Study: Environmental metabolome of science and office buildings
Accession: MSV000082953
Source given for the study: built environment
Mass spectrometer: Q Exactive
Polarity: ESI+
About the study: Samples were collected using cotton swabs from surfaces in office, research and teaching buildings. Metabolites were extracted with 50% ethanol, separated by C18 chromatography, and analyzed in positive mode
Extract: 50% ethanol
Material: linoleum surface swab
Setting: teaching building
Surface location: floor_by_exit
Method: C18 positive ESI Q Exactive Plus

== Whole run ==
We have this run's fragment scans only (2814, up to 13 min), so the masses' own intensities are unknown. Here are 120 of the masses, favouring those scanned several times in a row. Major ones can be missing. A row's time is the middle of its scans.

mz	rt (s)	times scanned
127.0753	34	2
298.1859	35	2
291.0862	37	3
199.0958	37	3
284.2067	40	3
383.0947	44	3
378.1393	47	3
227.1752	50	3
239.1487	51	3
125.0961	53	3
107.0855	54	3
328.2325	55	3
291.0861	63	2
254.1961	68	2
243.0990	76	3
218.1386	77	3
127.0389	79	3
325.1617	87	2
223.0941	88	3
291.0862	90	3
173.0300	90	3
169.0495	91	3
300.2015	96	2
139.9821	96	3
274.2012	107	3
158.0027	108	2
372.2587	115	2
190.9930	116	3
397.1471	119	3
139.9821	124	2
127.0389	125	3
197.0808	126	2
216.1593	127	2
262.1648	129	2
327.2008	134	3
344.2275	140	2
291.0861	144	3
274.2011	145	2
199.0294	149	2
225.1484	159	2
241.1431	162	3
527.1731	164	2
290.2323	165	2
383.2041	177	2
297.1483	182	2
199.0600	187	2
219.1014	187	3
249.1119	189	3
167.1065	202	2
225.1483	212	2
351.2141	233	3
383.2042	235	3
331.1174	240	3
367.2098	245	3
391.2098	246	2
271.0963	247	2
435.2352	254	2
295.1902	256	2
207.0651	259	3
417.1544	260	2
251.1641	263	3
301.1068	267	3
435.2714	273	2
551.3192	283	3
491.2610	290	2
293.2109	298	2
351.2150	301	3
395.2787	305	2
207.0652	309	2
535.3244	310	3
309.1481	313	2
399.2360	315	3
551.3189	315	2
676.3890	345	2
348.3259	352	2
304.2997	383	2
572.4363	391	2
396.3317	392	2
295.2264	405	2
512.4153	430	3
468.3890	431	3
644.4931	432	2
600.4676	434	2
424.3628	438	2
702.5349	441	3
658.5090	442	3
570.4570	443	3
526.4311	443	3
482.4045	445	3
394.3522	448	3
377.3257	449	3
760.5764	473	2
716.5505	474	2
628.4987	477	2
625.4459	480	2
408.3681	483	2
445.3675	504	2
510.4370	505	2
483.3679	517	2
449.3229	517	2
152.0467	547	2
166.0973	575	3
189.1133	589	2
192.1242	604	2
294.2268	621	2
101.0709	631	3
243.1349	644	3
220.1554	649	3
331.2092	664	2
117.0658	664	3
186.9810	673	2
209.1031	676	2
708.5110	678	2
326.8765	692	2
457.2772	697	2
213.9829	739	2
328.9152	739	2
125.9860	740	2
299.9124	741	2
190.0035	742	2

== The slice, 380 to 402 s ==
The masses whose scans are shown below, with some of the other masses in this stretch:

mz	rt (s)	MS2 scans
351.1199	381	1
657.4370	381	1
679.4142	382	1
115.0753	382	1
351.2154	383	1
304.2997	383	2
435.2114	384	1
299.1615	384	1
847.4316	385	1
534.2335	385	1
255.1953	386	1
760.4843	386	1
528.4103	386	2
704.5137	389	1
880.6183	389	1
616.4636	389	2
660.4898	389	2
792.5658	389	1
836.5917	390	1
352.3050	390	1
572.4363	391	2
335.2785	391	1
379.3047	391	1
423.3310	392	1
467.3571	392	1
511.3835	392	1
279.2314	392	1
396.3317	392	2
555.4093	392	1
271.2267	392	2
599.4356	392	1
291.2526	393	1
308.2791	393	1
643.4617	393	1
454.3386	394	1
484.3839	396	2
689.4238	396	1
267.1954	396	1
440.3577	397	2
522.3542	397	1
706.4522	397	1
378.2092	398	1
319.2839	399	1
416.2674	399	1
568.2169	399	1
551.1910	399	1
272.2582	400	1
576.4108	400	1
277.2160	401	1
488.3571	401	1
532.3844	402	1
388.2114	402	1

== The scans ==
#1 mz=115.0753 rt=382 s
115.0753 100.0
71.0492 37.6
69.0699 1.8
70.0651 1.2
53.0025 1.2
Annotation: The ion is C6H11O2+.
Peak assignments:
  69.0699: C5H9+ loss of CH2O2
  71.0492: C4H7O+ loss of C2H4O
  115.0753: precursor

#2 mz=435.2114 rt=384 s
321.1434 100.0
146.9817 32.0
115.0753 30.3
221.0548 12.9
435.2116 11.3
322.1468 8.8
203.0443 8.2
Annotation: Likely formula C18H37O8P ([M+Na]+, ion C18H37NaO8P+).
Ranked candidates for C18H37O8P [M+Na]+:
  bis(2-butoxyethyl) 2-(4-oxobutoxy)ethyl phosphate, CCCCOCCOP(=O)(OCCOCCCC)OCCOCCCC=O 11%
  CCCCOCCOP(=O)(OCCOCCCC)OCCOC(=O)CCC (in silico) 8%
  CCCCOCCOP(=O)(OCCOCCCC)OCCOC(=O)C(C)C (in silico) 3%
  not listed 78%
Peak assignments:
  115.0753: C6H11O2+
  146.9817: C2H5NaO4P+
  203.0443: C6H13NaO4P+
  221.0548: C6H15NaO5P+
  321.1434: C12H27NaO6P+
  435.2116: precursor

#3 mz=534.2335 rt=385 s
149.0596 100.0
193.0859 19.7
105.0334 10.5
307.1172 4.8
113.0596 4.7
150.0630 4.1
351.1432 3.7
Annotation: Likely formula C27H32O10 ([M+NH4]+, ion C27H36NO10+). Likely class: Benzene and substituted derivatives.
Ranked candidates for C27H32O10 [M+NH4]+:
  O=C(CCCC(=O)OCCOCCOC(=O)c1ccccc1)OCCOCCOC(=O)c1ccccc1 (in silico) 20%
  not listed 80%
Peak assignments:
  105.0334: C7H5O+
  113.0596: C6H9O2+
  149.0596: C9H9O2+
  193.0859: C11H13O3+
  307.1172: C16H19O6+

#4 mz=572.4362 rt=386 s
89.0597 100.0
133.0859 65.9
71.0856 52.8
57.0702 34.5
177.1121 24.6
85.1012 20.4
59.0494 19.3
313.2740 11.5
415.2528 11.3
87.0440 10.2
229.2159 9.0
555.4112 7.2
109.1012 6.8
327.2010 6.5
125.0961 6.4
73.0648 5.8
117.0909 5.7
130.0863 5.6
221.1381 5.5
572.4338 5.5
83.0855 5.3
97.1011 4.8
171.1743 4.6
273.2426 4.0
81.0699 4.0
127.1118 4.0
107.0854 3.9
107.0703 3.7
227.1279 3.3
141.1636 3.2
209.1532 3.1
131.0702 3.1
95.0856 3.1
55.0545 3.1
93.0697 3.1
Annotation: The ion is C28H62NO10+.
Peak assignments:
  57.0702: C4H9+
  59.0494: C3H7O+
  71.0856: C5H11+
  73.0648: C4H9O+
  81.0699: C6H9+
  83.0855: C6H11+
  85.1012: C6H13+
  87.0440: C4H7O2+
  89.0597: C4H9O2+
  97.1011: C7H13+
  109.1012: C8H13+
  117.0909: C6H13O2+
  125.0961: C8H13O+
  127.1118: C8H15O+
  133.0859: C6H13O3+
  171.1743: C11H23O+
  177.1121: C8H17O4+
  221.1381: C10H21O5+
  229.2159: C14H29O2+
  273.2426: C16H33O3+
  313.2740: C19H37O3+
  327.2010: C14H31O8+
  415.2528: C18H39O10+
  555.4112: C28H59O10+ loss of NH3
  572.4338: precursor

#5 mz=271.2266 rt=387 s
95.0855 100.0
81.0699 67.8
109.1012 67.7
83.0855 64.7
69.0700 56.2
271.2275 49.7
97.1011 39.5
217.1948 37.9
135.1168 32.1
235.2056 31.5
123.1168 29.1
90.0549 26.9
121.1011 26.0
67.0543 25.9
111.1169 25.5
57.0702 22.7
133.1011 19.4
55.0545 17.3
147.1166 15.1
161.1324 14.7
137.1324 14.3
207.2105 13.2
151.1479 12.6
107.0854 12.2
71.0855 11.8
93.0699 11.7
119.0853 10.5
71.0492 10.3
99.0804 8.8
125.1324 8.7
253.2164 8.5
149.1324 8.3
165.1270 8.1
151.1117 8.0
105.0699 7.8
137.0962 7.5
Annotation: Likely formula C16H30O3 ([M+H]+, ion C16H31O3+).
Peak assignments:
  55.0545: C4H7+
  57.0702: C4H9+
  67.0543: C5H7+
  69.0700: C5H9+
  71.0492: C4H7O+
  71.0855: C5H11+
  81.0699: C6H9+
  83.0855: C6H11+
  93.0699: C7H9+
  95.0855: C7H11+
  97.1011: C7H13+
  99.0804: C6H11O+
  105.0699: C8H9+
  107.0854: C8H11+
  109.1012: C8H13+
  111.1169: C8H15+
  119.0853: C9H11+
  121.1011: C9H13+
  123.1168: C9H15+
  125.1324: C9H17+
  133.1011: C10H13+
  135.1168: C10H15+
  137.0962: C9H13O+
  137.1324: C10H17+
  147.1166: C11H15+
  149.1324: C11H17+
  151.1479: C11H19+
  207.2105: C15H27+ loss of CH2O2 + H2O
  217.1948: C16H25+ loss of 3 H2O
  235.2056: C16H27O+ loss of 2 H2O
  253.2164: C16H29O2+ loss of H2O
  271.2275: precursor

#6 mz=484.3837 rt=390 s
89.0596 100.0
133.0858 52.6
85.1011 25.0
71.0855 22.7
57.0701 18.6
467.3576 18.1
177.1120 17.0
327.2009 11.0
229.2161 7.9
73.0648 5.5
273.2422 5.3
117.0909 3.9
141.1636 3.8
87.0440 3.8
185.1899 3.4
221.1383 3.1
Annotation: [M+NH4]+ of C24H50O8; a weak lead is CCCCCCCCCCOCCOCCOCCOCCOCCOCCOCCO or something close to it.
Peak assignments:
  57.0701: C4H9+
  71.0855: C5H11+
  73.0648: C4H9O+
  85.1011: C6H13+
  89.0596: C4H9O2+
  133.0858: C6H13O3+
  177.1120: C8H17O4+
  229.2161: C14H29O2+
  327.2009: C14H31O8+
  467.3576: C24H51O8+ loss of NH3

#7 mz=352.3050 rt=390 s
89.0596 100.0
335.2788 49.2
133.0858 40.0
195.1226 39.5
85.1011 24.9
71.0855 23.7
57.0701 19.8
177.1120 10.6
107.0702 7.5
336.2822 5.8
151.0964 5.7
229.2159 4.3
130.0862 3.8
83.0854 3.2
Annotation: Likely formula C18H38O5 ([M+NH4]+, ion C18H42NO5+).
Ranked candidates for C18H38O5 [M+NH4]+:
  2-[2-[2-(2-decoxyethoxy)ethoxy]ethoxy]ethanol, CCCCCCCCCCOCCOCCOCCOCCO 37%
  2-[2-[2-[2-(8-methylnonoxy)ethoxy]ethoxy]ethoxy]ethanol, CC(C)CCCCCCCOCCOCCOCCOCCO 5%
  not listed 58%
Peak assignments:
  57.0701: C4H9+
  71.0855: C5H11+
  85.1011: C6H13+
  107.0702: C4H11O3+
  151.0964: C6H15O4+
  195.1226: C8H19O5+
  335.2788: C18H39O5+ loss of NH3

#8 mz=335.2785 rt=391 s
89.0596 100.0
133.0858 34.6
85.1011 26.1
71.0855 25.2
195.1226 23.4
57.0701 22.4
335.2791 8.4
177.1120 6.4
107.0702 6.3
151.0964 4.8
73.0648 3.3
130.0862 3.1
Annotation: Appears at about the same time as scan 7, and together they fit one molecule, C18H38O5, as [M+NH4]+ there and [M+H]+ here. [M+H]+ of C18H38O5; a weak lead is 2-[2-[2-(2-decoxyethoxy)ethoxy]ethoxy]ethanol, CCCCCCCCCCOCCOCCOCCOCCO or something close to it. Likely class: Organooxygen compounds.
Peak assignments:
  57.0701: C4H9+
  71.0855: C5H11+
  85.1011: C6H13+
  107.0702: C4H11O3+
  151.0964: C6H15O4+
  195.1226: C8H19O5+
  335.2791: precursor

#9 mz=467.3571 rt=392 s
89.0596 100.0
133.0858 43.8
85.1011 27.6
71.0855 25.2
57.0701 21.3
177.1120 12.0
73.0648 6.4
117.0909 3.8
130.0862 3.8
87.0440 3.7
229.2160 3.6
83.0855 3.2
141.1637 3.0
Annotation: Appears at about the same time as scan 6, and the two masses fit one molecule, C24H50O8, as [M+NH4]+ there and [M+H]+ here. That would make the ion C24H51O8+.
Peak assignments:
  57.0701: C4H9+
  71.0855: C5H11+
  73.0648: C4H9O+
  85.1011: C6H13+
  89.0596: C4H9O2+
  133.0858: C6H13O3+
  177.1120: C8H17O4+

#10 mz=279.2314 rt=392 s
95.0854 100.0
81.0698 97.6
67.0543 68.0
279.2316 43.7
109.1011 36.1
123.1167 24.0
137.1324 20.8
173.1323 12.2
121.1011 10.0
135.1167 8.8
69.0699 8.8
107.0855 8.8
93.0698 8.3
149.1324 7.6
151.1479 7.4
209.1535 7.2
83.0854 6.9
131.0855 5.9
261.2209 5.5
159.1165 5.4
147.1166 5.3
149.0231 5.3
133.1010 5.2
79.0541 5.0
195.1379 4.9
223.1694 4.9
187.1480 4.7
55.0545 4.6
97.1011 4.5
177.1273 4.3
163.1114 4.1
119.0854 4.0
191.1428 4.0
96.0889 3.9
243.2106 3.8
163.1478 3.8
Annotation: The ion is C18H31O2+.
Peak assignments:
  55.0545: C4H7+
  67.0543: C5H7+
  69.0699: C5H9+
  79.0541: C6H7+
  81.0698: C6H9+
  83.0854: C6H11+
  93.0698: C7H9+
  95.0854: C7H11+
  97.1011: C7H13+
  107.0855: C8H11+
  109.1011: C8H13+
  119.0854: C9H11+
  121.1011: C9H13+
  123.1167: C9H15+
  131.0855: C10H11+
  133.1010: C10H13+
  135.1167: C10H15+
  137.1324: C10H17+
  147.1166: C11H15+
  149.1324: C11H17+
  151.1479: C11H19+
  163.1114: C11H15O+
  177.1273: C12H17O+
  195.1379: C12H19O2+ loss of C6H12
  209.1535: C13H21O2+ loss of C5H10
  223.1694: C14H23O2+ loss of C4H8
  261.2209: C18H29O+ loss of H2O
  279.2316: precursor

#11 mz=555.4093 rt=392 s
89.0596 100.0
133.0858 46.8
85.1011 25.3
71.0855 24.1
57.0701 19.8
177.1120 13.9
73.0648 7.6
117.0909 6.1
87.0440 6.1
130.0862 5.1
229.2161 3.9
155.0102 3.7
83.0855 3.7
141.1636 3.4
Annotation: [M+H]+ of C28H58O10; a weak lead is CCCCCCCCCCOCCOCCOCCOCCOCCOCCOCCOCCOCCO or something close to it.
Peak assignments:
  57.0701: C4H9+
  71.0855: C5H11+
  73.0648: C4H9O+
  85.1011: C6H13+
  87.0440: C4H7O2+
  89.0596: C4H9O2+
  117.0909: C6H13O2+
  133.0858: C6H13O3+
  177.1120: C8H17O4+

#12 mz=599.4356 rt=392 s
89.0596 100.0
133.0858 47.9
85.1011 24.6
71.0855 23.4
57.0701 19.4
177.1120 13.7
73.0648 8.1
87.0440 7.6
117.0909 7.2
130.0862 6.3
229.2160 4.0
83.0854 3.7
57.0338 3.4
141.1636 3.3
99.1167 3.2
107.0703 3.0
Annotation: [M+H]+ of C30H62O11; a weak lead is CCCCCCCCCCOCCOCCOCCOCCOCCOCCOCCOCCOCCOCCO or something close to it. Likely class: Organooxygen compounds.
Peak assignments:
  57.0701: C4H9+
  71.0855: C5H11+
  73.0648: C4H9O+
  85.1011: C6H13+
  87.0440: C4H7O2+
  89.0596: C4H9O2+
  117.0909: C6H13O2+
  133.0858: C6H13O3+
  177.1120: C8H17O4+

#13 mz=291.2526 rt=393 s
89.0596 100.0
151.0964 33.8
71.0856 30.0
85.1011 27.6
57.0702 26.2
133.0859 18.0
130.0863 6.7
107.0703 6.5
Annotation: [M+H]+ of C16H34O4; a weak lead is 2-[2-(2-decoxyethoxy)ethoxy]ethanol, CCCCCCCCCCOCCOCCOCCO or something close to it.
Peak assignments:
  57.0702: C4H9+
  71.0856: C5H11+
  85.1011: C6H13+
  107.0703: C4H11O3+
  151.0964: C6H15O4+

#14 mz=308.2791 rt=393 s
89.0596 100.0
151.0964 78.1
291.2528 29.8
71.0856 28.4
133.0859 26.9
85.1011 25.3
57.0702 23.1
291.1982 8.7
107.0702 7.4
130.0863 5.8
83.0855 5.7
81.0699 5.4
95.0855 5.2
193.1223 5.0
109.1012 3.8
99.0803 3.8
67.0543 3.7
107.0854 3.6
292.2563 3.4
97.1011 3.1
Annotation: Comes out with scan 13, and the two masses fit one molecule, C16H34O4, as [M+H]+ there and [M+NH4]+ here. The ion is then C16H38NO4+.
Ranked candidates for C16H34O4 [M+NH4]+:
  2-[2-(2-decoxyethoxy)ethoxy]ethanol, CCCCCCCCCCOCCOCCOCCO 49%
  2-[2-[2-(8-methylnonoxy)ethoxy]ethoxy]ethanol, CC(C)CCCCCCCOCCOCCOCCO 14%
  2-[2-[2-(3-methylnonoxy)ethoxy]ethoxy]ethanol, CCCCCCC(C)CCOCCOCCOCCO 6%
  2-[2-[2-(7-methylnonoxy)ethoxy]ethoxy]ethanol, CCC(C)CCCCCCOCCOCCOCCO 4%
  not listed 27%
Peak assignments:
  57.0702: C4H9+
  71.0856: C5H11+
  81.0699: C6H9+
  83.0855: C6H11+
  85.1011: C6H13+
  95.0855: C7H11+
  107.0702: C4H11O3+
  151.0964: C6H15O4+
  291.2528: C16H35O4+ loss of NH3

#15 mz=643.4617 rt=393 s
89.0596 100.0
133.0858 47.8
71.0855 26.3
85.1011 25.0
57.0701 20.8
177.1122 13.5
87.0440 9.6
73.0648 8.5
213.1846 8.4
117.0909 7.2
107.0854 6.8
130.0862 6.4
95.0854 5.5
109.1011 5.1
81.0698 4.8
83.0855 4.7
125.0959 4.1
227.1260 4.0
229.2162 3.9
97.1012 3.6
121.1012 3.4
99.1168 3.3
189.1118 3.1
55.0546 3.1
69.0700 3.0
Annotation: [M+H]+ of C32H66O12; a weak lead is CCCCCCCCCCOCCOCCOCCOCCOCCOCCOCCOCCOCCOCCOCCO or something close to it.
Ranked candidates for C32H66O12 [M+H]+:
  CCCCCCCCCCOCCOCCOCCOCCOCCOCCOCCOCCOCCOCCOCCO 35%
  CC(C)CCCCCCCOCCOCCOCCOCCOCCOCCOCCOCCOCCOCCOCCO 3%
  not listed 62%
Peak assignments:
  57.0701: C4H9+
  71.0855: C5H11+
  73.0648: C4H9O+
  81.0698: C6H9+
  83.0855: C6H11+
  85.1011: C6H13+
  87.0440: C4H7O2+
  89.0596: C4H9O2+
  95.0854: C7H11+
  107.0854: C8H11+
  109.1011: C8H13+
  117.0909: C6H13O2+
  125.0959: C8H13O+
  133.0858: C6H13O3+
  177.1122: C8H17O4+
  213.1846: C13H25O2+

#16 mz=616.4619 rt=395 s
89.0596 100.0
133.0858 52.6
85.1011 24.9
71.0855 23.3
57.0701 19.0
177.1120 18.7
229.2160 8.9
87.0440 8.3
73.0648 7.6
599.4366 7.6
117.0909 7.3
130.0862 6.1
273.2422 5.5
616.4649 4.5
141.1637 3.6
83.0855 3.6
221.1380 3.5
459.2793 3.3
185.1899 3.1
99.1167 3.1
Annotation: Elutes with scan 12, and the two masses fit one molecule, C30H62O11, as [M+H]+ there and [M+NH4]+ here. That would make the ion C30H66NO11+.
Peak assignments:
  57.0701: C4H9+
  71.0855: C5H11+
  73.0648: C4H9O+
  85.1011: C6H13+
  87.0440: C4H7O2+
  89.0596: C4H9O2+
  117.0909: C6H13O2+
  133.0858: C6H13O3+
  177.1120: C8H17O4+
  229.2160: C14H29O2+
  273.2422: C16H33O3+
  599.4366: C30H63O11+ loss of NH3
  616.4649: precursor

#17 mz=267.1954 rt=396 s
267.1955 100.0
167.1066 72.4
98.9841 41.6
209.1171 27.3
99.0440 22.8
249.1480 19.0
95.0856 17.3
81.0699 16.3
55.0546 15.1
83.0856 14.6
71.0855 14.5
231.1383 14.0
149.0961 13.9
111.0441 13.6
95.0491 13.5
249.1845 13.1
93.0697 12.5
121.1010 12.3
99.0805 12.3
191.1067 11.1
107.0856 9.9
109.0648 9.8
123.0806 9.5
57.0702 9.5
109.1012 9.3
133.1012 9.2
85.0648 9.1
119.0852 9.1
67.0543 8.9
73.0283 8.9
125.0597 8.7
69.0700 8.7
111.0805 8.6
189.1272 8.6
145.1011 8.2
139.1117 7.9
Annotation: The ion is C16H27O3+.
Peak assignments:
  55.0546: C4H7+
  57.0702: C4H9+
  67.0543: C5H7+
  69.0700: C5H9+
  71.0855: C5H11+
  73.0283: C3H5O2+
  81.0699: C6H9+
  83.0856: C6H11+
  85.0648: C5H9O+
  93.0697: C7H9+
  95.0491: C6H7O+
  95.0856: C7H11+
  99.0440: C5H7O2+
  99.0805: C6H11O+
  107.0856: C8H11+
  109.0648: C7H9O+
  109.1012: C8H13+
  111.0441: C6H7O2+
  111.0805: C7H11O+
  119.0852: C9H11+
  121.1010: C9H13+
  123.0806: C8H11O+
  125.0597: C7H9O2+
  133.1012: C10H13+
  139.1117: C9H15O+
  145.1011: C11H13+
  149.0961: C10H13O+
  167.1066: C10H15O2+
  189.1272: C13H17O+
  209.1171: C12H17O3+ loss of C4H10
  249.1845: C16H25O2+ loss of H2O
  267.1955: precursor

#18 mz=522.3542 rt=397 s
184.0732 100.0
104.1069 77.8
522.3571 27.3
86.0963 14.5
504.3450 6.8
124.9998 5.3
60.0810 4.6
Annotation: lysophosphatidylcholine; LPC 18:1; C26H52NO7P; [M+H]+. The chain is known only by its carbons and double bonds.
Peak assignments:
  60.0810: C3H10N+
  86.0963: C5H12N+
  104.1069: C5H14NO+
  124.9998: C2H6O4P+
  184.0732: C5H15NO4P+
  504.3450: C26H51NO6P+ loss of H2O
  522.3571: precursor

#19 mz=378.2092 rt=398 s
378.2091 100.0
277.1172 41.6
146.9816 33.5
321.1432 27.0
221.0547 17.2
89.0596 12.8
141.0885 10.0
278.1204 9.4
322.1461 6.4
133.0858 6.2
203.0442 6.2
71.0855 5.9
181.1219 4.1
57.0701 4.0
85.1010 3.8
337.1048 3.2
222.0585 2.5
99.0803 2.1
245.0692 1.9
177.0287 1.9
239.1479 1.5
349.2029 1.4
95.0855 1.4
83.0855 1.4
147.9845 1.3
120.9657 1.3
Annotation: Ion formula probably C16H35NaO6P+. The selected precursor is its M+1 isotope peak.

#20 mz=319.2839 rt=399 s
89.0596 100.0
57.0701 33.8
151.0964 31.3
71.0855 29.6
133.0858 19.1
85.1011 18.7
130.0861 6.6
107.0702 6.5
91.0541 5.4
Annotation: [M+H]+ of Triethylene Glycol Monododecyl Ether (C18H38O4); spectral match. CCCCCCCCCCCCOCCOCCOCCO Chain, branch and double-bond positions are not determined.
Peak assignments:
  57.0701: C4H9+
  71.0855: C5H11+
  85.1011: C6H13+
  107.0702: C4H11O3+
  151.0964: C6H15O4+

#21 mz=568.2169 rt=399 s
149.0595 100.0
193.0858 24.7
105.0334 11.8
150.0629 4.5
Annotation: Likely formula C30H30O10 ([M+NH4]+, ion C30H34NO10+).
Ranked candidates for C30H30O10 [M+NH4]+:
  O=C(OCCOCCOC(=O)c1ccccc1C(=O)OCCOCCOC(=O)c1ccccc1)c1ccccc1 (in silico) 19%
  not listed 81%
Peak assignments:
  105.0334: C7H5O+
  149.0595: C9H9O2+
  193.0858: C11H13O3+

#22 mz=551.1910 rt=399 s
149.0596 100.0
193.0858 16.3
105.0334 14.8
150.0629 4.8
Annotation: Appears at about the same time as scan 21, and the two masses fit one molecule, C30H30O10, as [M+NH4]+ there and [M+H]+ here. The ion is then C30H31O10+.
Peak assignments:
  105.0334: C7H5O+
  149.0596: C9H9O2+
  193.0858: C11H13O3+

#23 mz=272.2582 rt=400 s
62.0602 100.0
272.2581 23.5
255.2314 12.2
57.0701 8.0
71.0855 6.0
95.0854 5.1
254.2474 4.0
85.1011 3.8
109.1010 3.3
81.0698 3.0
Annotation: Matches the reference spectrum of Myristoyl Ethanolamide. Formula C16H33NO2, ion [M+H]+, structure OCCNC(=O)CCCCCCCCCCCCC. In shorthand, NAE 14:0. The spectrum does not place double bonds or branches.
Peak assignments:
  57.0701: C4H9+
  62.0602: C2H8NO+
  71.0855: C5H11+
  81.0698: C6H9+
  85.1011: C6H13+
  95.0854: C7H11+
  254.2474: C16H32NO+ loss of H2O
  272.2581: precursor

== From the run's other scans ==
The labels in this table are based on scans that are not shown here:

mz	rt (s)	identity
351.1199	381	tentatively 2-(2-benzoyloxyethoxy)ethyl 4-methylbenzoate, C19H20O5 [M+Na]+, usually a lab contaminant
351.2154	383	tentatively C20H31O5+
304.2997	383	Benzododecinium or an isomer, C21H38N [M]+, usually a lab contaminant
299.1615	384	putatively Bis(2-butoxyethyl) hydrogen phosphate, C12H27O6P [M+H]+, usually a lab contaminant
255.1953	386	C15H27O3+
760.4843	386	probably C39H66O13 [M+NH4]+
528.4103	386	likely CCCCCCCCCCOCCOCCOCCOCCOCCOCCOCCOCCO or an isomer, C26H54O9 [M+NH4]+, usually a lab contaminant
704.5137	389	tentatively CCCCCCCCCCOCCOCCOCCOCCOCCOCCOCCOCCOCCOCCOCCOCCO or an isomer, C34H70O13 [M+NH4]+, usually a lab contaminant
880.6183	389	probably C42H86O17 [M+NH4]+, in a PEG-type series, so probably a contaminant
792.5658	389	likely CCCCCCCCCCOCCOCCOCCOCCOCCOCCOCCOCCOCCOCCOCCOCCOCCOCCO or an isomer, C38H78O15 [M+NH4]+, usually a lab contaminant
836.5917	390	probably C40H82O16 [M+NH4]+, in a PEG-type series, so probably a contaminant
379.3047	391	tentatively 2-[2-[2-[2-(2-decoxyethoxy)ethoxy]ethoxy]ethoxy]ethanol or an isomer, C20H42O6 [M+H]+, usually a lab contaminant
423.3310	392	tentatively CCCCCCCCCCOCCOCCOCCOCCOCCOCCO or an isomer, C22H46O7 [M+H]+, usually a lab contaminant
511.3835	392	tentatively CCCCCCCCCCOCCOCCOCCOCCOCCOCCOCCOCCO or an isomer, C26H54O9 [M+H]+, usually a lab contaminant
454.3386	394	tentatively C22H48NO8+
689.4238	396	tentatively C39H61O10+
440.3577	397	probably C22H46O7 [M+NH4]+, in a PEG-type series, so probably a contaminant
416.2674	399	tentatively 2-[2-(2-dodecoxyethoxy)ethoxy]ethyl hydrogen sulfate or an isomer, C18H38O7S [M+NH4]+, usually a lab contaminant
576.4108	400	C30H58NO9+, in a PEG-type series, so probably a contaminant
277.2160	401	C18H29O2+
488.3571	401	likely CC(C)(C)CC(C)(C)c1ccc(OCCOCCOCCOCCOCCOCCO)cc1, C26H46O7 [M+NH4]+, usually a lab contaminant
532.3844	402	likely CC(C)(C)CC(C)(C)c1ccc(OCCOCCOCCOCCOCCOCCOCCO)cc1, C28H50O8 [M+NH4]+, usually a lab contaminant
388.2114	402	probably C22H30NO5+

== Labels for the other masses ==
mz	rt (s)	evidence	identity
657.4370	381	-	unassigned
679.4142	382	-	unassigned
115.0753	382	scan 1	C6H11O2+
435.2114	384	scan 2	probably C18H37O8P [M+Na]+
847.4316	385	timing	probably [2M+Na]+ of the molecule that gives 435.2114 (C18H37O8P)
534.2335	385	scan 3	probably C27H32O10 [M+NH4]+
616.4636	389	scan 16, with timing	probably [M+NH4]+ of the molecule that gives 599.4356 (tentatively CCCCCCCCCCOCCOCCOCCOCCOCCOCCOCCOCCOCCOCCO or an isomer), usually a lab contaminant
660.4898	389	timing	probably [M+NH4]+ of the molecule that gives 643.4617 (tentatively CCCCCCCCCCOCCOCCOCCOCCOCCOCCOCCOCCOCCOCCOCCO or an isomer), usually a lab contaminant
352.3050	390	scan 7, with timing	probably [M+NH4]+ of the molecule that gives 335.2785 (C18H38O5), usually a lab contaminant
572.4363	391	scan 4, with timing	probably [M+NH4]+ of the molecule that gives 555.4093 (tentatively CCCCCCCCCCOCCOCCOCCOCCOCCOCCOCCOCCOCCO or an isomer), usually a lab contaminant
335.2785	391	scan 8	tentatively 2-[2-[2-(2-decoxyethoxy)ethoxy]ethoxy]ethanol or an isomer, C18H38O5 [M+H]+, usually a lab contaminant
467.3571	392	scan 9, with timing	probably [M+H]+ of the molecule that gives 484.3839 (tentatively CCCCCCCCCCOCCOCCOCCOCCOCCOCCOCCO or an isomer), usually a lab contaminant
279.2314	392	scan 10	C18H31O2+
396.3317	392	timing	probably [M+NH4]+ of the molecule that gives 379.3047 (C20H42O6), usually a lab contaminant
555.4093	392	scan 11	tentatively CCCCCCCCCCOCCOCCOCCOCCOCCOCCOCCOCCOCCO or an isomer, C28H58O10 [M+H]+, usually a lab contaminant
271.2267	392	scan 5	probably C16H30O3 [M+H]+
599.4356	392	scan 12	tentatively CCCCCCCCCCOCCOCCOCCOCCOCCOCCOCCOCCOCCOCCO or an isomer, C30H62O11 [M+H]+, usually a lab contaminant
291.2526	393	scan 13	tentatively 2-[2-(2-decoxyethoxy)ethoxy]ethanol or an isomer, C16H34O4 [M+H]+, usually a lab contaminant
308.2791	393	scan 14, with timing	probably [M+NH4]+ of the molecule that gives 291.2526 (tentatively 2-[2-(2-decoxyethoxy)ethoxy]ethanol or an isomer), usually a lab contaminant
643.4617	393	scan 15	tentatively CCCCCCCCCCOCCOCCOCCOCCOCCOCCOCCOCCOCCOCCOCCO or an isomer, C32H66O12 [M+H]+, usually a lab contaminant
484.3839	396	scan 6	tentatively CCCCCCCCCCOCCOCCOCCOCCOCCOCCOCCO or an isomer, C24H50O8 [M+NH4]+, usually a lab contaminant
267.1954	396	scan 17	C16H27O3+
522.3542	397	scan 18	LPC 18:1, C26H52NO7P [M+H]+
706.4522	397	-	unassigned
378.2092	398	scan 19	perhaps an isotope peak of C16H35NaO6P+
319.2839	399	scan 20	putatively Triethylene Glycol Monododecyl Ether or an isomer, C18H38O4 [M+H]+, usually a lab contaminant
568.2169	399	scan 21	probably C30H30O10 [M+NH4]+
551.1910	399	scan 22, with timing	probably [M+H]+ of the molecule that gives 568.2169 (C30H30O10)
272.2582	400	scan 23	putatively Myristoyl Ethanolamide or an isomer, C16H33NO2 [M+H]+

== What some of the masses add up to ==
- At 384 s, 2 masses probably come from one molecule, C18H37O8P: 435.2114 [M+Na]+ and 847.4316 [2M+Na]+.
- At 391 s, 2 masses probably come from one molecule, tentatively 2-[2-[2-(2-decoxyethoxy)ethoxy]ethoxy]ethanol or an isomer (C18H38O5), usually a lab contaminant: 335.2785 [M+H]+ and 352.3050 [M+NH4]+.
- At 391 s, 2 masses probably come from one molecule, tentatively 2-[2-[2-[2-(2-decoxyethoxy)ethoxy]ethoxy]ethoxy]ethanol or an isomer (C20H42O6), usually a lab contaminant: 379.3047 [M+H]+ and 396.3317 [M+NH4]+.
- At 392 s, 2 masses probably come from one molecule, tentatively CCCCCCCCCCOCCOCCOCCOCCOCCOCCOCCOCCOCCO or an isomer (C28H58O10), usually a lab contaminant: 555.4093 [M+H]+ and 572.4363 [M+NH4]+.
- At 392 s, 2 masses probably come from one molecule, tentatively CCCCCCCCCCOCCOCCOCCOCCOCCOCCOCCOCCOCCOCCO or an isomer (C30H62O11), usually a lab contaminant: 599.4356 [M+H]+ and 616.4636 [M+NH4]+.
- At 393 s, 2 masses probably come from one molecule, tentatively 2-[2-(2-decoxyethoxy)ethoxy]ethanol or an isomer (C16H34O4), usually a lab contaminant: 291.2526 [M+H]+ and 308.2791 [M+NH4]+.
- At 393 s, 2 masses probably come from one molecule, tentatively CCCCCCCCCCOCCOCCOCCOCCOCCOCCOCCOCCOCCOCCOCCO or an isomer (C32H66O12), usually a lab contaminant: 643.4617 [M+H]+ and 660.4898 [M+NH4]+.
- At 396 s, 2 masses probably come from one molecule, tentatively CCCCCCCCCCOCCOCCOCCOCCOCCOCCOCCO or an isomer (C24H50O8), usually a lab contaminant: 484.3839 [M+NH4]+ and 467.3571 [M+H]+.
- At 399 s, 2 masses probably come from one molecule, C30H30O10: 568.2169 [M+NH4]+ and 551.1910 [M+H]+.